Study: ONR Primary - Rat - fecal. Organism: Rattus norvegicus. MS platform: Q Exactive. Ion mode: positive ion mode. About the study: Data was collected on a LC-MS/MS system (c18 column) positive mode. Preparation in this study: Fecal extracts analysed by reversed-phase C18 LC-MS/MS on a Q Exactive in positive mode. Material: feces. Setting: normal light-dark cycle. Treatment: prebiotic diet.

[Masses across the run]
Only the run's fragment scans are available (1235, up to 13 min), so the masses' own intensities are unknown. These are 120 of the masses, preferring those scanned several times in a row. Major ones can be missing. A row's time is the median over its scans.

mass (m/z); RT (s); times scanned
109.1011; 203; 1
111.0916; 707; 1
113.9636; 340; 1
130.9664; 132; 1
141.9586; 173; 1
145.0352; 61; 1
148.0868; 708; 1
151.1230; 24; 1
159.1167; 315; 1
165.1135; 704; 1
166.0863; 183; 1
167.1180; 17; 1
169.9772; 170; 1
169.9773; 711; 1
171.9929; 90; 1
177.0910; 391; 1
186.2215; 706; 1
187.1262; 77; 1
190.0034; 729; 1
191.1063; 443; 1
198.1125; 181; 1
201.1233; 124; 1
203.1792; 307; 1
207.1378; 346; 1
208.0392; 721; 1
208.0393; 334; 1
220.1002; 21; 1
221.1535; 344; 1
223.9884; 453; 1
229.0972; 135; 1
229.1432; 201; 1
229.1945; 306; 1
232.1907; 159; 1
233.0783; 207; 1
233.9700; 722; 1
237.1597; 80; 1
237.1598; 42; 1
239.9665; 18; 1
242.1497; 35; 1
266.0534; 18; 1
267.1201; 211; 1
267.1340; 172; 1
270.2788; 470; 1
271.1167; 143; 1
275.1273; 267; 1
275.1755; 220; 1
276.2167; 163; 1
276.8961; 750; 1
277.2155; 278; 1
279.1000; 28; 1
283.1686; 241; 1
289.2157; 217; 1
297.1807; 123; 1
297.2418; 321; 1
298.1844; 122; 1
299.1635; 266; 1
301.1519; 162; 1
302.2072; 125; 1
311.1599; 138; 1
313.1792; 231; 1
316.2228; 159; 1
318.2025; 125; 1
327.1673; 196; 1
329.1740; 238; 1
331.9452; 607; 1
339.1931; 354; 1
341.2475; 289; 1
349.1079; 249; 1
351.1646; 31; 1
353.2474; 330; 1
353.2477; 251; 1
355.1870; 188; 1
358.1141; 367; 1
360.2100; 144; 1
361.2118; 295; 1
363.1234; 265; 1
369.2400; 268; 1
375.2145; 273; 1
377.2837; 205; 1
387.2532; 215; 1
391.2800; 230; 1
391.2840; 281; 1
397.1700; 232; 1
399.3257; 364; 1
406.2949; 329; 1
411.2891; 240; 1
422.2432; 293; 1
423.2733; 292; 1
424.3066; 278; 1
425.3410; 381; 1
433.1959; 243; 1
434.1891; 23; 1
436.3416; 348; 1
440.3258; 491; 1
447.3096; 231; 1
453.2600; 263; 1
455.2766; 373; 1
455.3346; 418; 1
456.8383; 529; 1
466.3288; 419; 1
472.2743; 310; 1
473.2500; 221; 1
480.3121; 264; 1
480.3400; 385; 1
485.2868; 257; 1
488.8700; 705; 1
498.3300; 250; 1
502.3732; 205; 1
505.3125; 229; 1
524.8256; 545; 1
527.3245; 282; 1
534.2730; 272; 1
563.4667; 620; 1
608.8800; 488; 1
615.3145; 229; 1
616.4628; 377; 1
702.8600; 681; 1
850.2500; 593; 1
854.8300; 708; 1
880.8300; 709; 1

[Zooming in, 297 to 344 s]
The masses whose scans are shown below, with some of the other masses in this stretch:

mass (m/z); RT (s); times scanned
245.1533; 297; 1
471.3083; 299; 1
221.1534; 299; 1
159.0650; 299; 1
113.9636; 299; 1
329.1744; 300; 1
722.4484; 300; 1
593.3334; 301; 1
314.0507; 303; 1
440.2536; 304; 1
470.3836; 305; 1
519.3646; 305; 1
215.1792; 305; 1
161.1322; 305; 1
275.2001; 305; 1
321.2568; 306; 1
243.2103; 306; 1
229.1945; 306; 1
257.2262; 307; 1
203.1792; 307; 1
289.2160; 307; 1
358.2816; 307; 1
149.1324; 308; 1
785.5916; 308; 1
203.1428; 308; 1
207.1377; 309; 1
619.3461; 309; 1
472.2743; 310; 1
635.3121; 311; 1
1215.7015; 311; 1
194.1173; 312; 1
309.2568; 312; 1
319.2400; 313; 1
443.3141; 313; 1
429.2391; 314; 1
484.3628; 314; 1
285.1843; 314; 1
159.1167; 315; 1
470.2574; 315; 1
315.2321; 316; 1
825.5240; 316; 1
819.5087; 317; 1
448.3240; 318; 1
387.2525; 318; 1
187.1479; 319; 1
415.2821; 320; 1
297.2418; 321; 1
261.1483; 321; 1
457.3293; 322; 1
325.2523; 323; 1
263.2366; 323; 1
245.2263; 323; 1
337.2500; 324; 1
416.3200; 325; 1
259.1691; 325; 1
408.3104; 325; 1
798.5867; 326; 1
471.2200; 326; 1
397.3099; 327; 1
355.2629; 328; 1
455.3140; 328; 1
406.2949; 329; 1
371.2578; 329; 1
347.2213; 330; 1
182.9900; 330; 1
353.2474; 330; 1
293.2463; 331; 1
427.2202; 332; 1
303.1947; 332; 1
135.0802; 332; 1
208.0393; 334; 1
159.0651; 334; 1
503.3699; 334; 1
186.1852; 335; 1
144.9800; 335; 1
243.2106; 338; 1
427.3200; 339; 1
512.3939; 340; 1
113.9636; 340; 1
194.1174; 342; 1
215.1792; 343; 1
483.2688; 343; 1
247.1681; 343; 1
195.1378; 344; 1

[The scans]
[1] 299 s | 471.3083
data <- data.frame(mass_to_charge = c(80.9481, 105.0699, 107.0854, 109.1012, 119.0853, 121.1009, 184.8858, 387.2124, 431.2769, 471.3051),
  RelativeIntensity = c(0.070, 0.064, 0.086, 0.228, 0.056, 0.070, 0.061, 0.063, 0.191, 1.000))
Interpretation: Small ions: 121.1009 C9H13+, 119.0853 C9H11+, 109.1012 C8H13+, 107.0854 C8H11+, 105.0699 C8H9+.

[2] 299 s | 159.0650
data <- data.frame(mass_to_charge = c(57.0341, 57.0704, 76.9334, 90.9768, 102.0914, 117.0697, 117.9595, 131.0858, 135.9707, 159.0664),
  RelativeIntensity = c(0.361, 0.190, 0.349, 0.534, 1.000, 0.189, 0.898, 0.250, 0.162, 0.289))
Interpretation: Ion formula probably C7H11O4+. The call may need more than this one scan.

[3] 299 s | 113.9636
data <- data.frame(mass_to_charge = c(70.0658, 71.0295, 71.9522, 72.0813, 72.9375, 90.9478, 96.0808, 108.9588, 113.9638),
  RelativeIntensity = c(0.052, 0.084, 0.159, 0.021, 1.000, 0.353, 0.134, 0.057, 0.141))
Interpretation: Probably not a sample metabolite as such: iron adduct ion, FeC2H4NO+. Confidence 0.97.

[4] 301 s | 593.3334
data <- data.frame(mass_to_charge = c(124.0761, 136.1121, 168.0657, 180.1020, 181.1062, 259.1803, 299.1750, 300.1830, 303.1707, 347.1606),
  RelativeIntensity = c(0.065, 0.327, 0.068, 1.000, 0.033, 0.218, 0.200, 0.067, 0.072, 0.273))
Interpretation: [M+H]+ of C33H44N4O6; best candidate, uncertain: Urobilinogen, CCC1=C(C)C(Cc2[nH]c(Cc3[nH]c(CC4NC(=O)C(C)=C4CC)c(C)c3CCC(=O)O)c(CCC(=O)O)c2C)NC1=O. Confidence 0.61.
Assigned peaks: 347.1606: C18H23N2O5+; 303.1707: C17H23N2O3+; 299.1750: C18H23N2O2+; 259.1803: C16H23N2O+; 180.1020: C10H14NO2+; 168.0657: C8H10NO3+; 136.1121: C9H14N+; 124.0761: C7H10NO+
Chance of each structure for C33H44N4O6 [M+H]+: Urobilinogen, CCC1=C(C)C(Cc2[nH]c(Cc3[nH]c(CC4NC(=O)C(C)=C4CC)c(C)c3CCC(=O)O)c(CCC(=O)O)c2C)NC1=O, p=0.61; CCC1=C(C)C(Cc2[nH]c(Cc3[nH]c(CC4NC(=O)C(CC)=C4C)c(C)c3CCC(=O)O)c(CCC(=O)O)c2C)NC1=O, p=0.08; not listed, p=0.31

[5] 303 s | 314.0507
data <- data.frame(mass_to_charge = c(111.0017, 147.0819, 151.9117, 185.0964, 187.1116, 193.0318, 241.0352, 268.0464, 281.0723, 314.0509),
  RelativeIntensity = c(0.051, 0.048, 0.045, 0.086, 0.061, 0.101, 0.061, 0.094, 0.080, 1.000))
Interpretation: Ion formula probably C13H16NO4S2+. Confidence 0.62.
Assigned peaks: 314.0509: precursor; 281.0723: C13H15NO4S+•; 268.0464: C12H14NO2S2+ (CH2O2 lost); 241.0352: C11H13O2S2+ (C2H3NO2 lost); 193.0318: C10H9O2S+ (C3H7NO2S lost)
Chance of each structure for C13H15NO4S2 [M+H]+: Rentiapril, O=C(O)C1CSC(c2ccccc2O)N1C(=O)CCS, p=0.46; not listed, p=0.54

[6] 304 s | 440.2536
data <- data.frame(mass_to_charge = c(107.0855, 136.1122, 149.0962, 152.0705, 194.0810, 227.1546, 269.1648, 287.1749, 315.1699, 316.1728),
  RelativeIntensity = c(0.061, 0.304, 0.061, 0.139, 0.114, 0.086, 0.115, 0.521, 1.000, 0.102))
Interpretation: Formula candidates: C25H34N3O4+, score 0.65. Top candidate: [M+H]+ of C25H33N3O4. Assuming C25H34N3O4+: peaks explained: 315.1699 C18H23N2O3+, 287.1749 C17H23N2O2+, 269.1648 C17H21N2O+, 227.1546 C15H19N2+, 194.0810 C10H12NO3+, 152.0705 C8H10NO2+, 149.0962 C10H13O+, 136.1122 C9H14N+, 107.0855 C8H11+.

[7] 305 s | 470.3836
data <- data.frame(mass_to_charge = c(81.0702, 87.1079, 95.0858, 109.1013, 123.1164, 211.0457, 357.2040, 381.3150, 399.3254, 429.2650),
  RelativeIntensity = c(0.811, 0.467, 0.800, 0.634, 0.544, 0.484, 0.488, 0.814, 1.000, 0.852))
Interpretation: Ion formula probably C27H52NO5+. Confidence 0.74.
Assigned peaks: 399.3254: C27H43O2+; 381.3150: C27H41O+; 123.1164: C9H15+; 109.1013: C8H13+; 95.0858: C7H11+; 81.0702: C6H9+

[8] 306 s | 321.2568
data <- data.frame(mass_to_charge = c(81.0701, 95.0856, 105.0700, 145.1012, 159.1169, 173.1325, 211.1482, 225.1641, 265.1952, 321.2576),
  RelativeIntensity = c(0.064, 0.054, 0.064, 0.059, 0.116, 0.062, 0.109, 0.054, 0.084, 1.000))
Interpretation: Ion formula probably C24H33+. A better scan would help confirm this. Confidence 0.85.
Assigned peaks: 321.2576: precursor; 265.1952: C20H25+ (C4H8 lost); 225.1641: C17H21+ (C7H12 lost); 211.1482: C16H19+ (C8H14 lost); 173.1325: C13H17+ (C11H16 lost); 159.1169: C12H15+ (C12H18 lost); 145.1012: C11H13+ (C13H20 lost); 105.0700: C8H9+; 95.0856: C7H11+; 81.0701: C6H9+
Chance of each structure for C24H36O2 [M+H-2H2O]+: CC12CCC(O)CC1=CC(O)C1C2CCC2(C)C(C3=CCCC3)CCC12, p=0.26; CC#CC(C)(O)C1CCC2C3CC=C4CC(O)CCC4(C)C3CCC21C, p=0.05; CC12CCC(C3=CCCC3)CC1=CC(O)C1C2CCC2(C)C(O)CCC12, p=0.05; C=CCC1(O)CC2C3CC=C4CC(O)CCC4(C)C3CCC2(C)C1=CC, p=0.03; not listed, p=0.61

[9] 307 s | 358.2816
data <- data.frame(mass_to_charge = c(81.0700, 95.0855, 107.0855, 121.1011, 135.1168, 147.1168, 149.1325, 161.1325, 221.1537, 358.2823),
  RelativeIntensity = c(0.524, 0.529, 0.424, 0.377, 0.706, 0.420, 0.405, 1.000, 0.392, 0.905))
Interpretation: Small ions: 161.1325 C12H17+, 149.1325 C11H17+, 147.1168 C11H15+, 135.1168 C10H15+, 121.1011 C9H13+, 107.0855 C8H11+, 95.0855 C7H11+, 81.0700 C6H9+.

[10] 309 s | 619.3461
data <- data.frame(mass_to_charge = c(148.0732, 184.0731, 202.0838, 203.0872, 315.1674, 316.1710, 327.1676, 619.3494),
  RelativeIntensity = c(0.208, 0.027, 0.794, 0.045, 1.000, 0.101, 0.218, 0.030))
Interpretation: Likely Stercobilinogen, CCC1C(=O)NC(Cc2[nH]c(Cc3[nH]c(CC4NC(=O)C(C)C4CC)c(C)c3CCC(=O)O)c(CCC(=O)O)c2C)C1C (C33H48N4O6, [M+Na]+). Confidence 0.77.
Assigned peaks: 619.3494: precursor; 202.0838: C10H13NNaO2+; 148.0732: C7H11NNaO+
Chance of each structure for C33H48N4O6 [M+Na]+: Stercobilinogen, CCC1C(=O)NC(Cc2[nH]c(Cc3[nH]c(CC4NC(=O)C(C)C4CC)c(C)c3CCC(=O)O)c(CCC(=O)O)c2C)C1C, p=0.77; not listed, p=0.23

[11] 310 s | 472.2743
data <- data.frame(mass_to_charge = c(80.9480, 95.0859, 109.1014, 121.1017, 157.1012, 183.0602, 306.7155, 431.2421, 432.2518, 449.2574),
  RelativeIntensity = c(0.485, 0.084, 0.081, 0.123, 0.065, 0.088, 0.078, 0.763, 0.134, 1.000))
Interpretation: Small ions: 157.1012 C12H13+, 121.1017 C9H13+, 109.1014 C8H13+, 95.0859 C7H11+.

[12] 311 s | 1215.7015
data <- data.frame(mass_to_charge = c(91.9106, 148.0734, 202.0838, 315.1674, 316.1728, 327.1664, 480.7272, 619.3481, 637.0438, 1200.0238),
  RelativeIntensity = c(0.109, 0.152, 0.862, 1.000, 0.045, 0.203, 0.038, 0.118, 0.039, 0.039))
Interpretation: Elutes with scan 10, and the two masses fit one molecule, C33H48N4O6, as [M+Na]+ there and [2M+Na]+ here. So this ion is probably C66H96N8NaO12+.
Assigned peaks: 148.0734: C7H11NNaO+

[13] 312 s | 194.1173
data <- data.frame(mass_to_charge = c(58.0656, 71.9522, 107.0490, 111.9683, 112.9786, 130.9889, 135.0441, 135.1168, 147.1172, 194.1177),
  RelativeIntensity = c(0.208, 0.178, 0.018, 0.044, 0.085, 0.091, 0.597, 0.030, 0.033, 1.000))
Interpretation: Ion C11H16NO2+, likely [M]+ of C11H16NO2; structure open. Confidence 0.80.
Assigned peaks: 194.1177: precursor; 135.1168: C10H15+ (CHNO2 lost); 135.0441: C8H7O2+ (C3H9N lost); 58.0656: C3H8N+ (C8H8O2 lost)
Chance of each structure for C11H16NO2 [M]+: (4-carboxyphenyl)methyl-trimethylazanium, C[N+](C)(C)Cc1ccc(C(=O)O)cc1, p=0.48; (3-carboxyphenyl)methyl-trimethylazanium, C[N+](C)(C)Cc1cccc(C(=O)O)c1, p=0.03; not listed, p=0.49

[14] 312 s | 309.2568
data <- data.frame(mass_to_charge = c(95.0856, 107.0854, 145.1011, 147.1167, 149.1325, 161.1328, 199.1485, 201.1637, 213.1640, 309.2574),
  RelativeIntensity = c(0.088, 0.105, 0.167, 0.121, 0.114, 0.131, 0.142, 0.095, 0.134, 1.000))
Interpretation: Ion formula probably C23H33+. A better scan would help confirm this. Confidence 0.74.
Assigned peaks: 309.2574: precursor; 213.1640: C16H21+ (C7H12 lost); 201.1637: C15H21+ (C8H12 lost); 199.1485: C15H19+ (C8H14 lost); 161.1328: C12H17+ (C11H16 lost); 149.1325: C11H17+ (C12H16 lost); 147.1167: C11H15+ (C12H18 lost); 145.1011: C11H13+ (C12H20 lost); 107.0854: C8H11+; 95.0856: C7H11+

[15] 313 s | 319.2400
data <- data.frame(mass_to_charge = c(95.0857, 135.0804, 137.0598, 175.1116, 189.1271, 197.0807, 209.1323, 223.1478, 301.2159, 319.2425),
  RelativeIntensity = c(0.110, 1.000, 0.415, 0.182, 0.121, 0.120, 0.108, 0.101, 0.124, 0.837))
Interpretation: Small ions: 135.0804 C9H11O+, 95.0857 C7H11+.

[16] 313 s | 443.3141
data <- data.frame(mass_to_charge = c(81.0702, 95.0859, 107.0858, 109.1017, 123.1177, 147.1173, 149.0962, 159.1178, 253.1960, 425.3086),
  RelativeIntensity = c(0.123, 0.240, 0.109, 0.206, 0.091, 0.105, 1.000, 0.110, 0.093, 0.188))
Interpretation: Ion formula probably C28H43O4+. Confidence 0.50.
Assigned peaks: 253.1960: C19H25+ (C9H18O4 lost); 159.1178: C12H15+; 149.0962: C10H13O+; 147.1173: C11H15+; 123.1177: C9H15+; 109.1017: C8H13+; 107.0858: C8H11+; 95.0859: C7H11+; 81.0702: C6H9+

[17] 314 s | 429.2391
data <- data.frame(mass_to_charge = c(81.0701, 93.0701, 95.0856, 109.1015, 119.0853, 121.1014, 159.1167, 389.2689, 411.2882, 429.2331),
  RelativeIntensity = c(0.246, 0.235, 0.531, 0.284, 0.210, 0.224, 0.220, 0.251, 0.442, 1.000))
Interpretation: Small ions: 159.1167 C12H15+, 121.1014 C9H13+, 119.0853 C9H11+, 109.1015 C8H13+, 95.0856 C7H11+, 93.0701 C7H9+, 81.0701 C6H9+.

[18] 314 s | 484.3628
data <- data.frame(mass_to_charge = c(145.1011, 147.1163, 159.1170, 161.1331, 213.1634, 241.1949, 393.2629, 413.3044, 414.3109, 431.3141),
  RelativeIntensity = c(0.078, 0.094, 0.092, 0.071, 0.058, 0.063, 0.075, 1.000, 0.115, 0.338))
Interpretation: Ion C27H50NO6+, likely [M+NH4]+ of C27H46O6; structure open. Confidence 0.93.
Assigned peaks: 431.3141: C27H43O4+ (2 H2O + NH3 lost); 413.3044: C27H41O3+; 241.1949: C18H25+; 213.1634: C16H21+; 161.1331: C12H17+; 159.1170: C12H15+; 147.1163: C11H15+; 145.1011: C11H13+
Chance of each structure for C27H46O6 [M+NH4]+: CC(CCC(O)C(C)C(=O)O)C1CCC2C3C(O)CC4CC(O)CCC4(C)C3CC(O)C12C, p=0.17; CC(CCCC(C)(O)C(=O)O)C1CCC2C3C(O)CC4CC(O)CCC4(C)C3CC(O)C12C, p=0.09; CC(CCCC(C)C1CCC2C3C(O)CC4CC(O)C(O)CC4(C)C3CC(O)C12C)C(=O)O, p=0.05; CC(CC(O)CC(C)C1CCC2C3C(O)CC4CC(O)CCC4(C)C3CC(O)C12C)C(=O)O, p=0.04; CC(CCC(O)C(C)C(=O)O)C1C(O)CC2C3C(O)CC4CC(O)CCC4(C)C3CCC21C, p=0.03; not listed, p=0.62

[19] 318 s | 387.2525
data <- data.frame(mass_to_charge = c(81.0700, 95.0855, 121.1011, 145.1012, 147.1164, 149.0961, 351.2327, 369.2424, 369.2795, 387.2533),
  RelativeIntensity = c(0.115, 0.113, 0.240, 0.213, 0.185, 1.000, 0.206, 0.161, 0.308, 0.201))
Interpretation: Ion formula C24H35O4+; adduct and structure open. A better scan would help confirm this. Confidence 0.93.
Assigned peaks: 387.2533: precursor; 369.2424: C24H33O3+ (H2O lost); 351.2327: C24H31O2+ (2 H2O lost); 149.0961: C10H13O+; 147.1164: C11H15+; 145.1012: C11H13+; 121.1011: C9H13+; 95.0855: C7H11+; 81.0700: C6H9+

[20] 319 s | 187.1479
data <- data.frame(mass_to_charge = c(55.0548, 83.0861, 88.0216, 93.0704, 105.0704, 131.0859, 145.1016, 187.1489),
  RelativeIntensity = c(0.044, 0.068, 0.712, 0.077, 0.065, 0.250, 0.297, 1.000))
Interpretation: Ion formula C14H19+; adduct and structure open. May be an in-source fragment.

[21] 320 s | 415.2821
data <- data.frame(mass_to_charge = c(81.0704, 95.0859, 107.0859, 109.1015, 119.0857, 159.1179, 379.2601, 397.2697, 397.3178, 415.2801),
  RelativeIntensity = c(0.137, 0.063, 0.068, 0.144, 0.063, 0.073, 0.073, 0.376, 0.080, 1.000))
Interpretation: Ion C24H40NaO4+, likely [M+Na]+ of C24H40O4; structure open. Confidence 0.89.
Assigned peaks: 415.2801: precursor; 159.1179: C12H15+; 119.0857: C9H11+; 109.1015: C8H13+; 107.0859: C8H11+; 95.0859: C7H11+; 81.0704: C6H9+
Chance of each structure for C24H40O4 [M+Na]+: 3-keto Petromyzonol, CC(CCCO)C1CCC2C3C(O)CC4CC(=O)CCC4(C)C3CC(O)C12C, p=0.06; Deoxycholic acid, CC(CCC(=O)O)C1CCC2C3CCC4CC(O)CCC4(C)C3CC(O)C12C, p=0.05; CC(CCC(=O)O)C1CCC2C3CCC4CC(O)CCC4(C)C3C(O)CC12C, p=0.03; not listed, p=0.86

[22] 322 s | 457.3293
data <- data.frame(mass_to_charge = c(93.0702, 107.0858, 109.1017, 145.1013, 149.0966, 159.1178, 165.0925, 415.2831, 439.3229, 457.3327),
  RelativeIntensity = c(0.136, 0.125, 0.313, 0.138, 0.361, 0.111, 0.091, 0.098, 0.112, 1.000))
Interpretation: Ion formula probably C29H45O4+. A better scan would help confirm this. Confidence 0.79.
Assigned peaks: 457.3327: precursor; 415.2831: C26H39O4+ (C3H6 lost); 159.1178: C12H15+; 149.0966: C10H13O+; 145.1013: C11H13+; 109.1017: C8H13+; 107.0858: C8H11+; 93.0702: C7H9+
Chance of each structure for C29H44O4 [M+H]+: CC(C)=CCCC1=C2C(CC3(C)C2CC(O)C2C4(C)CCC(O)C(C)C4CCC23C)OC1=O, p=0.22; CC1(C)CC2C3=CCC4C5(C)CCC(O)C(C)(C=O)C5CCC4(C)C3(C)CC(=O)C2CC1O, p=0.03; not listed, p=0.75

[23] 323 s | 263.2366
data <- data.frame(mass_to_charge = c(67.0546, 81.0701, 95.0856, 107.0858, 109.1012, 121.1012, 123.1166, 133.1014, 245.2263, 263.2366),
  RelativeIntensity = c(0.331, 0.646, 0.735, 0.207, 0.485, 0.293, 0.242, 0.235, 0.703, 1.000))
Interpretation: Ion formula C18H31O+; adduct and structure open. Confidence 1.00.
Assigned peaks: 263.2366: precursor; 245.2263: C18H29+ (H2O lost); 133.1014: C10H13+ (C8H18O lost); 123.1166: C9H15+ (C9H16O lost); 121.1012: C9H13+ (C9H18O lost); 109.1012: C8H13+ (C10H18O lost); 107.0858: C8H11+ (C10H20O lost); 95.0856: C7H11+ (C11H20O lost); 81.0701: C6H9+ (C12H22O lost); 67.0546: C5H7+ (C13H24O lost)

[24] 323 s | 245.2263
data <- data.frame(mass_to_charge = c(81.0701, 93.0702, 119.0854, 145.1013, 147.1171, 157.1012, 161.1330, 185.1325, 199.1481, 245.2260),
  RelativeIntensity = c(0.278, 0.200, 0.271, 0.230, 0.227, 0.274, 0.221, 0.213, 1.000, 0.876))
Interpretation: Ion formula probably C18H29+. Confidence 0.76.
Assigned peaks: 245.2260: precursor; 161.1330: C12H17+ (C6H12 lost); 147.1171: C11H15+ (C7H14 lost); 145.1013: C11H13+ (C7H16 lost); 119.0854: C9H11+ (C9H18 lost); 93.0702: C7H9+ (C11H20 lost); 81.0701: C6H9+ (C12H20 lost)
Chance of each structure for C18H30O [M+H-H2O]+: octadeca-7,9,12,15-tetraen-6-ol, CCC=CCC=CCC=CC=CC(O)CCCCC, p=0.07; octadeca-3,6,10,12-tetraen-9-ol, CCC=CCC=CCC(O)C=CC=CCCCCC, p=0.04; octadeca-4,6,9,12-tetraen-3-ol, CCCCCC=CCC=CCC=CC=CC(O)CC, p=0.03; not listed, p=0.86

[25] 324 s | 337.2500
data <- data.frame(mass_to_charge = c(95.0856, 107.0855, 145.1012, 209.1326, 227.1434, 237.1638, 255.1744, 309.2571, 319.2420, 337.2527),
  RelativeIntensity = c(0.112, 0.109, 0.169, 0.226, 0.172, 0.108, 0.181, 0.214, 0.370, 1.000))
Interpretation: Small ions: 145.1012 C11H13+, 107.0855 C8H11+, 95.0856 C7H11+.

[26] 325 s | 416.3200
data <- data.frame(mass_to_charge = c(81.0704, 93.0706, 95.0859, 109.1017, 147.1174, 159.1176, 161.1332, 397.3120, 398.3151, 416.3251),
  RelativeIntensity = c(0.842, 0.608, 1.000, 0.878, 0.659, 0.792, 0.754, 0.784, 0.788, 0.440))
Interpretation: Formula candidates: C23H46NO3S+, score 0.18. Small ions: 161.1332 C12H17+, 147.1174 C11H15+, 109.1017 C8H13+, 95.0859 C7H11+, 93.0706 C7H9+, 81.0704 C6H9+.

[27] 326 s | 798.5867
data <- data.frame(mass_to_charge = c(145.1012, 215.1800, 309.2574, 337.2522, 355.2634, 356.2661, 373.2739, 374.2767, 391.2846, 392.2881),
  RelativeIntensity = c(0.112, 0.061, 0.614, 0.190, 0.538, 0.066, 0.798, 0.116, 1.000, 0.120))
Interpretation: Likely 12-Ketolithocholic acid, CC(CCC(=O)O)C1CCC2C3CCC4CC(O)CCC4(C)C3CC(=O)C12C or a close isomer (C24H38O4, [2M+NH4]+). Another ion of the same compound would help confirm this. Confidence 0.76.
Assigned peaks: 391.2846: C24H39O4+; 373.2739: C24H37O3+; 355.2634: C24H35O2+; 337.2522: C24H33O+; 309.2574: C23H33+; 215.1800: C16H23+; 145.1012: C11H13+

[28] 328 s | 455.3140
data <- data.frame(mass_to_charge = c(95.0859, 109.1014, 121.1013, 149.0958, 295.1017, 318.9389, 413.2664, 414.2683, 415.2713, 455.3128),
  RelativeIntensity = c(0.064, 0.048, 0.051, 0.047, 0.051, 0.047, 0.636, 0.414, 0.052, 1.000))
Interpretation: Ion formula probably C27H44NaO4+. A better scan would help confirm this. Confidence 0.88.
Assigned peaks: 455.3128: precursor; 413.2664: C24H38NaO4+ (C3H6 lost); 149.0958: C10H13O+; 121.1013: C9H13+; 109.1014: C8H13+; 95.0859: C7H11+
Chance of each structure for C27H44O4 [M+Na]+: Calcitetrol, C=C1C(=CC=C2CCCC3(C)C2CCC3C(C)CCC(O)C(C)(C)O)CC(O)CC1O, p=0.21; not listed, p=0.79

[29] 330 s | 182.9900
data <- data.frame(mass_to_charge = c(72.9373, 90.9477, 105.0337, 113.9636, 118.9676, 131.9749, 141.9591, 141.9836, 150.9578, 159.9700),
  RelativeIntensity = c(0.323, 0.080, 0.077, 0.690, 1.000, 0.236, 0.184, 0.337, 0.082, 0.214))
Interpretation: Likely inorganic or metal-containing ion. Confidence 0.80.

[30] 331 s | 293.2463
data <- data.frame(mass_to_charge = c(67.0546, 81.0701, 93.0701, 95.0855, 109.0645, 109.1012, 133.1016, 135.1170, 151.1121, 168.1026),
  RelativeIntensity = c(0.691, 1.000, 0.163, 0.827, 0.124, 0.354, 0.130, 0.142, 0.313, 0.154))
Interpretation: Tentatively the lipid FA 18:3 methyl ester (C19H32O2, [M+H]+). Confidence 0.56.
Assigned peaks: 151.1121: C10H15O+ (C9H18O lost); 135.1170: C10H15+ (C9H18O2 lost); 133.1016: C10H13+ (C9H20O2 lost); 109.1012: C8H13+ (C11H20O2 lost); 109.0645: C7H9O+ (C12H24O lost); 95.0855: C7H11+ (C12H22O2 lost); 93.0701: C7H9+; 81.0701: C6H9+; 67.0546: C5H7+

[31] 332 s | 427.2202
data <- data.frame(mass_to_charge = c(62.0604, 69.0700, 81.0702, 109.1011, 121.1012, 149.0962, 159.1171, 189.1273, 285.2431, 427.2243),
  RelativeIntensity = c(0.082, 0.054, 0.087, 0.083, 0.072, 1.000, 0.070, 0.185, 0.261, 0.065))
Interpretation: Small ions: 159.1171 C12H15+, 149.0962 C10H13O+, 121.1012 C9H13+, 109.1011 C8H13+, 81.0702 C6H9+, 69.0700 C5H9+, 62.0604 C2H8NO+.

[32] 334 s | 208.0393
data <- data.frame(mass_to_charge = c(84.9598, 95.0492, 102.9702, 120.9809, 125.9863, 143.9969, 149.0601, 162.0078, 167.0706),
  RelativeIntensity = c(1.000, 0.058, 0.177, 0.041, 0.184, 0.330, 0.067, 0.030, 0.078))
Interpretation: Likely inorganic or metal-containing ion. Confidence 0.80.

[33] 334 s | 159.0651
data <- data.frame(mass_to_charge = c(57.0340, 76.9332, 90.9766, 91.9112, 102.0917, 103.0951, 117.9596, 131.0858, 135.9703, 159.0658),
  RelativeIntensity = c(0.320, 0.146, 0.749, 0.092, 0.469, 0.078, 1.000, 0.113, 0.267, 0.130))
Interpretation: Likely inorganic or metal-containing ion. A better scan would help confirm this. Confidence 0.78.

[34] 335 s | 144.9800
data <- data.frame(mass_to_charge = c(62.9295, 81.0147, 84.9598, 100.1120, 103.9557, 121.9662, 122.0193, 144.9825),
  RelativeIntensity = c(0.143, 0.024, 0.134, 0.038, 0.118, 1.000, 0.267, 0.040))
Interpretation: Likely inorganic or metal-containing ion. Confidence 0.80.

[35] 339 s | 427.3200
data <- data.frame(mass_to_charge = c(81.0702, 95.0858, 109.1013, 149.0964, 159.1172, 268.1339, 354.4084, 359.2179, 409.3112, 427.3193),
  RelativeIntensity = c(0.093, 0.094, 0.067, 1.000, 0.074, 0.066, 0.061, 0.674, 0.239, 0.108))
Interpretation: Ion formula probably C28H43O3+. Confidence 0.75.
Assigned peaks: 427.3193: precursor; 409.3112: C28H41O2+ (H2O lost); 159.1172: C12H15+; 149.0964: C10H13O+; 109.1013: C8H13+; 95.0858: C7H11+; 81.0702: C6H9+

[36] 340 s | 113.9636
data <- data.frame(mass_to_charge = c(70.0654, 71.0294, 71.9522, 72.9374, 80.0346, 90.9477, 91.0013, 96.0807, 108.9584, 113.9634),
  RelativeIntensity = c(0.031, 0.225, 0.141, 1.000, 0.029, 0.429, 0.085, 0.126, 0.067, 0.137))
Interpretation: Probably not a sample metabolite as such: iron adduct ion, FeC2H4NO+. Confidence 0.97.

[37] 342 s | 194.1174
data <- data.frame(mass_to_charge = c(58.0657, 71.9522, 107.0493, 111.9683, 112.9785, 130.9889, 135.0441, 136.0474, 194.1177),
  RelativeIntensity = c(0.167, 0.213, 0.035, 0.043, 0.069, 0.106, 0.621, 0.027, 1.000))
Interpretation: Ion C11H16NO2+, likely [M]+ of C11H16NO2; structure open. Confidence 0.81.
Assigned peaks: 194.1177: precursor; 135.0441: C8H7O2+ (C3H9N lost); 107.0493: C7H7O+ (C4H9NO lost); 58.0657: C3H8N+ (C8H8O2 lost)
Chance of each structure for C11H16NO2 [M]+: (4-carboxyphenyl)methyl-trimethylazanium, C[N+](C)(C)Cc1ccc(C(=O)O)cc1, p=0.48; (3-carboxyphenyl)methyl-trimethylazanium, C[N+](C)(C)Cc1cccc(C(=O)O)c1, p=0.03; not listed, p=0.49

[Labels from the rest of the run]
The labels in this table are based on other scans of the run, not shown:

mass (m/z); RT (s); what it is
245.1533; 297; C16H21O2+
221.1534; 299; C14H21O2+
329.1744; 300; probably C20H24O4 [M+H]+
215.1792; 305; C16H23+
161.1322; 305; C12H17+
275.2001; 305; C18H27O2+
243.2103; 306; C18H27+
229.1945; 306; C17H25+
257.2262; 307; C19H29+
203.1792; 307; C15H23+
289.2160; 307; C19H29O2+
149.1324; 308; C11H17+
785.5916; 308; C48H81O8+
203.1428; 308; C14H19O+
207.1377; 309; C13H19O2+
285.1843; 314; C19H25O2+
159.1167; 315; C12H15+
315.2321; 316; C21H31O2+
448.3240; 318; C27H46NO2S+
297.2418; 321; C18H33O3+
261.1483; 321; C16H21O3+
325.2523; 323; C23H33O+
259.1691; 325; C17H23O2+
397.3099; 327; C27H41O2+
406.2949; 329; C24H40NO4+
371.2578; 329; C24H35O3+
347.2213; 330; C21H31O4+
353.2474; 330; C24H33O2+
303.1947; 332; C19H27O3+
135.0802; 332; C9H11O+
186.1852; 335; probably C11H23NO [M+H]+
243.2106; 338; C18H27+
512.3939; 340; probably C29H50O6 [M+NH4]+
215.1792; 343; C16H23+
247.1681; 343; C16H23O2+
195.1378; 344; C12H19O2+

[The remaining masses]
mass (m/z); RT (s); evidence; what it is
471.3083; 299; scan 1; no label
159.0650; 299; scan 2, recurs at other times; tentatively C7H11O4+ (perhaps background, or a peak's tail)
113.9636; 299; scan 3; probably an iron adduct ion
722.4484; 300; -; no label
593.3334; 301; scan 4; tentatively Urobilinogen, C33H44N4O6 [M+H]+
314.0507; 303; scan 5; tentatively C13H16NO4S2+
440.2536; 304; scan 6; no label
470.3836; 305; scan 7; tentatively C27H52NO5+
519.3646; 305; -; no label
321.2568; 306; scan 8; tentatively C24H33+
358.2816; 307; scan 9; no label
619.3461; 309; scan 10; likely Stercobilinogen, C33H48N4O6 [M+Na]+
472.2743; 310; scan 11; no label
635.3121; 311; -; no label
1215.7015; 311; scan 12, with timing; probably [2M+Na]+ of the molecule that gives 619.3461 (likely Stercobilinogen)
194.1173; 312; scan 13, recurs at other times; probably C11H16NO2 [M]+ (perhaps background, or a peak's tail)
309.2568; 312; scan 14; tentatively C23H33+
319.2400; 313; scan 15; no label
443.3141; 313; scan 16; tentatively C28H43O4+
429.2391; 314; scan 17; no label
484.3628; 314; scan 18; probably C27H46O6 [M+NH4]+
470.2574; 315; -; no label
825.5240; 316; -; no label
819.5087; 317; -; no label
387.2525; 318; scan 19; probably C24H35O4+
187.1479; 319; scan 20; probably C14H19+
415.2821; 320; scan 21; probably C24H40O4 [M+Na]+
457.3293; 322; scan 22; tentatively C29H45O4+
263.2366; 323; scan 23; C18H31O+
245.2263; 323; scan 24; tentatively C18H29+
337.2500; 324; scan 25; no label
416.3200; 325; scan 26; no label
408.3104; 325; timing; probably [M+NH4]+ of the molecule that gives 798.5867 (likely 12-Ketolithocholic acid or an isomer)
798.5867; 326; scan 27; likely 12-Ketolithocholic acid or an isomer, C24H38O4 [2M+NH4]+
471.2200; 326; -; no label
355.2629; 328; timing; probably [M+H-2H2O]+ of the molecule that gives 798.5867 (likely 12-Ketolithocholic acid or an isomer)
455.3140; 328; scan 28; tentatively C27H44NaO4+
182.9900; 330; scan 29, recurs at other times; probably an inorganic or metal-containing ion (perhaps background, or a peak's tail)
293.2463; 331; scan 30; tentatively FA 18:3 methyl ester, C19H32O2 [M+H]+
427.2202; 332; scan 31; no label
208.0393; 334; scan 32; probably an inorganic or metal-containing ion
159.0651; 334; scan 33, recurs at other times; probably an inorganic or metal-containing ion (perhaps background, or a peak's tail)
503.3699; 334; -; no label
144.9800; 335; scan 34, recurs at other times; probably an inorganic or metal-containing ion (perhaps background, or a peak's tail)
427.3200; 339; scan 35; tentatively C28H43O3+
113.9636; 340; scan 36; probably an iron adduct ion
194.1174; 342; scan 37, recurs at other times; probably C11H16NO2 [M]+ (perhaps background, or a peak's tail)
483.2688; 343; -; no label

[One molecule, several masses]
- At 309 s, 2 masses probably come from one molecule, likely Stercobilinogen (C33H48N4O6): 619.3461 [M+Na]+ and 1215.7015 [2M+Na]+.
- At 326 s, 3 masses probably come from one molecule, likely 12-Ketolithocholic acid or an isomer (C24H38O4): 798.5867 [2M+NH4]+, 408.3104 [M+NH4]+ and 355.2629 [M+H-2H2O]+.